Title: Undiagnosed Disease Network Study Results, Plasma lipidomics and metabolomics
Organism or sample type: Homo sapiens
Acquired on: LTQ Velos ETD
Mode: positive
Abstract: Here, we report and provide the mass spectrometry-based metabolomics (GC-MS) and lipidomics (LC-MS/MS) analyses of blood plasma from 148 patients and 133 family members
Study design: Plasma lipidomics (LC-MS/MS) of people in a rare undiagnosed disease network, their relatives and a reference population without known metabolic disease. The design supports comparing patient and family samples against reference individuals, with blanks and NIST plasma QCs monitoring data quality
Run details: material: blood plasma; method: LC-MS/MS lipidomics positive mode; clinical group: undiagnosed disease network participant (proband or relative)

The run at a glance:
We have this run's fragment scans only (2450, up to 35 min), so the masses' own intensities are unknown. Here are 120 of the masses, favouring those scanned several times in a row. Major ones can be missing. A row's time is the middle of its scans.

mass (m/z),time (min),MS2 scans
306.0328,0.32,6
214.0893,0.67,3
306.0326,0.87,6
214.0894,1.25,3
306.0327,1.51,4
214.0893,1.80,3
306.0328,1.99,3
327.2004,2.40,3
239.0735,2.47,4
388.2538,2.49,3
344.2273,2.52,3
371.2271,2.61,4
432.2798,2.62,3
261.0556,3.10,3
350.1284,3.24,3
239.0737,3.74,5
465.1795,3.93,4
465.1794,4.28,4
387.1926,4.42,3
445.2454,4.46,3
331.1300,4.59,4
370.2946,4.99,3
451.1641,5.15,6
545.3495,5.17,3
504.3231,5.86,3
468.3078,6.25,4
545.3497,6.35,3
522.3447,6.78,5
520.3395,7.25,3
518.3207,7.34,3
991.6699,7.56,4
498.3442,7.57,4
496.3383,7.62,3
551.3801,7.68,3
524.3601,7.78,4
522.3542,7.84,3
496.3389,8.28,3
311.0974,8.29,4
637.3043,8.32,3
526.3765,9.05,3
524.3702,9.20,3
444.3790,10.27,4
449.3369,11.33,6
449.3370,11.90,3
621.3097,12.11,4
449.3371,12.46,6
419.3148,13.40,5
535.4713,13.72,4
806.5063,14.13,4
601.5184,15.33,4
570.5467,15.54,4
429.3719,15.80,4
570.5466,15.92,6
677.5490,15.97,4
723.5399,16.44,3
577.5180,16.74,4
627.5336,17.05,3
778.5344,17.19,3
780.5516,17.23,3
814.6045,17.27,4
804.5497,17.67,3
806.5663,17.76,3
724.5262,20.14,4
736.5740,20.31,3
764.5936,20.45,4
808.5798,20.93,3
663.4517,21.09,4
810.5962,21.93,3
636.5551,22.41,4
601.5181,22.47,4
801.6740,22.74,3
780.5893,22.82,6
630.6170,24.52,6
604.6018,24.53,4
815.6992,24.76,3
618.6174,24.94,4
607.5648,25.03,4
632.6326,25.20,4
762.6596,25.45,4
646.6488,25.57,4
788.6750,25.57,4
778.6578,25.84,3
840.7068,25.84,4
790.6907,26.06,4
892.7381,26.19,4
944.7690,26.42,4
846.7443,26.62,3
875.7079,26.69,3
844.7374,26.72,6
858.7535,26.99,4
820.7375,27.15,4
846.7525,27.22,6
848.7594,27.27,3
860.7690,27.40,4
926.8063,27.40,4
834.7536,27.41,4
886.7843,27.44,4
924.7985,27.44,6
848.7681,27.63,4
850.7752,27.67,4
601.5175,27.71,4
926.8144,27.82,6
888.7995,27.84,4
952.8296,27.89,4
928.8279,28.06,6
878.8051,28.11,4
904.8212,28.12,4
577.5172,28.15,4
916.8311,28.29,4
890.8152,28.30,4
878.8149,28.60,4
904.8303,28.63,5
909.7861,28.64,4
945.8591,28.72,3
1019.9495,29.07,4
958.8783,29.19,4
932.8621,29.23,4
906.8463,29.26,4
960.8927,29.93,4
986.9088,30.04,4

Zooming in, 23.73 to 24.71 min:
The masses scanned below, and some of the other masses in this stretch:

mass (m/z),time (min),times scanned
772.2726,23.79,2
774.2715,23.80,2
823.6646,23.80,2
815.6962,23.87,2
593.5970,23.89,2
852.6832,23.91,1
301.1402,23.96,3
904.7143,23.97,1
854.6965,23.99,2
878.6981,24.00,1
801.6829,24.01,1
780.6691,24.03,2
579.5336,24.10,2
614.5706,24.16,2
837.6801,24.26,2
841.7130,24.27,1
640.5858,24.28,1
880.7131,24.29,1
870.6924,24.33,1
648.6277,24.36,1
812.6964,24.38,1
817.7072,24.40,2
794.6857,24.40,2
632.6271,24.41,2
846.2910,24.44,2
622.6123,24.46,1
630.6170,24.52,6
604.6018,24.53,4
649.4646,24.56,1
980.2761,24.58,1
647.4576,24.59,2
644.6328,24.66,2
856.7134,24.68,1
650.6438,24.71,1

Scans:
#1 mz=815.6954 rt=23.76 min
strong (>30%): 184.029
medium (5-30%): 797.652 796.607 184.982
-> Tentative composition C47H96N2O6P+. A better scan would help confirm this.

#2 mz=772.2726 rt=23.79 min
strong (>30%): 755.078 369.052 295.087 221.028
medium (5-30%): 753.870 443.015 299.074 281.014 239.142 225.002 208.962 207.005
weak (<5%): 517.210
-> Reads as siloxane background ion. A better scan would help confirm this. (p = 0.93)

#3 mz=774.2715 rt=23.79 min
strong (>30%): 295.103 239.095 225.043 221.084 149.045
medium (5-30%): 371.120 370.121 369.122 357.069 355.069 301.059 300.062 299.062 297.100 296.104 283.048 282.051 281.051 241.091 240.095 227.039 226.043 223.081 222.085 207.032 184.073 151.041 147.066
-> By mass alone: 149.045 C5H9O5+, 147.066 C6H11O4+.

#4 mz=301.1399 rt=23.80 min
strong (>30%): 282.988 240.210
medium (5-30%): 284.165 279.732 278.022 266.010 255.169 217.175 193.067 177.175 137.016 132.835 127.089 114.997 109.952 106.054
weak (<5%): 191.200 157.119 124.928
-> Tentative composition C16H22NaO4+. This ion alone may not settle the call.

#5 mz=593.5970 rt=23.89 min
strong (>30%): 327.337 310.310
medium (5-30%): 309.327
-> Likely CCCCCCCCCCCCCCCCCC(=O)NCCNC(=O)CCCCCCCCCCCCCCCCC or a close isomer (C38H76N2O2, [M+H]+). (p = 0.75). Class: Fatty Acyls.
Annotated peaks:
- 327.337 C20H43N2O+
- 310.310 C20H40NO+
- 309.327 C20H41N2+

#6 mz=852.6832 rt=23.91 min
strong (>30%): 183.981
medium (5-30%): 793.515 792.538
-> Tentative composition C50H95NO7P+. A better scan would help confirm this.

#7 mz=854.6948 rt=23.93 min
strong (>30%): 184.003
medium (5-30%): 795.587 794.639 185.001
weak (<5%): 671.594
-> Tentative composition C50H97NO7P+. A better scan would help confirm this.

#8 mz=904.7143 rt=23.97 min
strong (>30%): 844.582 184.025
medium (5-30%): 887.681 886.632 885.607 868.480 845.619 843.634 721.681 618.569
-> Tentative composition C54H99NO7P+. A better scan would help confirm this.

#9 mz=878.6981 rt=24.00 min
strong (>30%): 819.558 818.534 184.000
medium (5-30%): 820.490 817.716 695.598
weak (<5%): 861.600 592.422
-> Tentative composition C52H97NO7P+. A better scan would help confirm this.

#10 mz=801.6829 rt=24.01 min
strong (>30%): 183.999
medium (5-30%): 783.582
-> Tentative composition C46H94N2O6P+. A better scan would help confirm this.

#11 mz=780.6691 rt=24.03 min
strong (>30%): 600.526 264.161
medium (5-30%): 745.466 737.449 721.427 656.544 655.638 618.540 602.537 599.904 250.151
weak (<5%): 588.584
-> Tentative composition C47H90NO7+.

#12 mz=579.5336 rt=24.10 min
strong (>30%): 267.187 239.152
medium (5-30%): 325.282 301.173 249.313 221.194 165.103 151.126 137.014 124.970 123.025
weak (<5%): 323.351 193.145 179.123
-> The ion is C37H71O4+. A better scan would help confirm this. Much of the strong signal is not assigned to this ion.

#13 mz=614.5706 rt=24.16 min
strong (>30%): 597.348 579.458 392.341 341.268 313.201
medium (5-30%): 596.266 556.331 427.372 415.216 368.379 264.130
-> Tentative composition C37H76NO5+. A better scan would help confirm this.

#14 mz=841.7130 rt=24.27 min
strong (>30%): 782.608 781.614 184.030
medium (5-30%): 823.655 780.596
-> Tentative composition C49H98N2O6P+. A better scan would help confirm this. Much of the strong signal is not assigned to this ion.

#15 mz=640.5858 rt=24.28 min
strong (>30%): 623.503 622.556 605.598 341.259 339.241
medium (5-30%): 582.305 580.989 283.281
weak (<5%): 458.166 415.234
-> Tentative composition C39H78NO5+.

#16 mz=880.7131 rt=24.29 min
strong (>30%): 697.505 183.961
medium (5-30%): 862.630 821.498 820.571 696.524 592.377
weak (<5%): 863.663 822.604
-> The ion is C52H99NO7P+. A better scan would help confirm this. Much of the strong signal is not assigned to this ion.

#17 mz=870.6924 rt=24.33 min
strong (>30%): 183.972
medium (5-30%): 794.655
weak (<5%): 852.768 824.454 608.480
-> Tentative composition C50H97NO8P+. A better scan would help confirm this.

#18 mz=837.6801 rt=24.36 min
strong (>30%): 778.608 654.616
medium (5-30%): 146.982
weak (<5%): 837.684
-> Probably SM 42:1;O2, C47H95N2O6P, as [M+Na]+. (p = 0.83).
Annotated peaks:
- 837.684 C47H95N2NaO6P+ (precursor)
- 778.608 C44H86NNaO6P+ (loss of C3H9N)
- 654.616 C42H81NNaO2+ (loss of C5H14NO4P)
- 146.982 C2H5NaO4P+

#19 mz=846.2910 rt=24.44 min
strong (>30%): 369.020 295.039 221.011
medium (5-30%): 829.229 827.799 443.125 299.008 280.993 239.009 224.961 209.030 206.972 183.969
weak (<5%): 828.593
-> Reads as siloxane background ion. A better scan would help confirm this. (p = 0.93)

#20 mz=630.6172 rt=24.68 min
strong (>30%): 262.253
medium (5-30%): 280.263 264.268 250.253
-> The ion is C42H80NO2+. (p = 1.00). Class: Fatty Acyls.
Annotated peaks:
- 280.263 C18H34NO+
- 264.268 C18H34N+
- 262.253 C18H32N+
- 250.253 C17H32N+

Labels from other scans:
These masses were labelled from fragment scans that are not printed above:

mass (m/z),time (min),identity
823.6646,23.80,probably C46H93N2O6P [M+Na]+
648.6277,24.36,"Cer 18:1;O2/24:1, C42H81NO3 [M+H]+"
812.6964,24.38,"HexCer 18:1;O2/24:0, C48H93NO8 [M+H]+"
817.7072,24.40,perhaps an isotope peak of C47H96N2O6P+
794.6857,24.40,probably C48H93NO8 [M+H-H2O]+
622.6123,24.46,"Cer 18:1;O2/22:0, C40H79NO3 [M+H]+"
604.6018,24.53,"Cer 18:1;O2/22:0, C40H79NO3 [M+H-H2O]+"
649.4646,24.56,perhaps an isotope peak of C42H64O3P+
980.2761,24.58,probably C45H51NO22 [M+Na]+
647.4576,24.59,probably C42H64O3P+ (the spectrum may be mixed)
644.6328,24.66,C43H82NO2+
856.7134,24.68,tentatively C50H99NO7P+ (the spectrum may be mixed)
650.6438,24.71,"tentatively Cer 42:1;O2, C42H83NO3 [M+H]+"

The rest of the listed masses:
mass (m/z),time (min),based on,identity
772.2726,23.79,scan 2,probably a siloxane background ion
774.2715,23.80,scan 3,unlabelled
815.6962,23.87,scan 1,tentatively C47H96N2O6P+
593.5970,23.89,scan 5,"likely CCCCCCCCCCCCCCCCCC(=O)NCCNC(=O)CCCCCCCCCCCCCCCCC or an isomer, C38H76N2O2 [M+H]+, usually a lab contaminant"
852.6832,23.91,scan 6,tentatively C50H95NO7P+
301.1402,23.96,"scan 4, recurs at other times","tentatively C16H22NaO4+ (perhaps background, or a peak's tail)"
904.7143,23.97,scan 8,tentatively C54H99NO7P+
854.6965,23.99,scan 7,tentatively C50H97NO7P+
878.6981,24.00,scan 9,tentatively C52H97NO7P+
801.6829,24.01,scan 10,tentatively C46H94N2O6P+
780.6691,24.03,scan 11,tentatively C47H90NO7+
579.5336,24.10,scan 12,probably C37H71O4+ (the spectrum may be mixed)
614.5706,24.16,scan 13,tentatively C37H76NO5+
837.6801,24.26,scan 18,"likely SM 42:1;O2, C47H95N2O6P [M+Na]+"
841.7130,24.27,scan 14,tentatively C49H98N2O6P+ (the spectrum may be mixed)
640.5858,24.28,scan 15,tentatively C39H78NO5+
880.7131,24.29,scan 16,probably C52H99NO7P+ (the spectrum may be mixed)
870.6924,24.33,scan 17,tentatively C50H97NO8P+
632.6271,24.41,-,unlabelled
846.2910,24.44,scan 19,probably a siloxane background ion
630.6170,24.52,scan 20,C42H80NO2+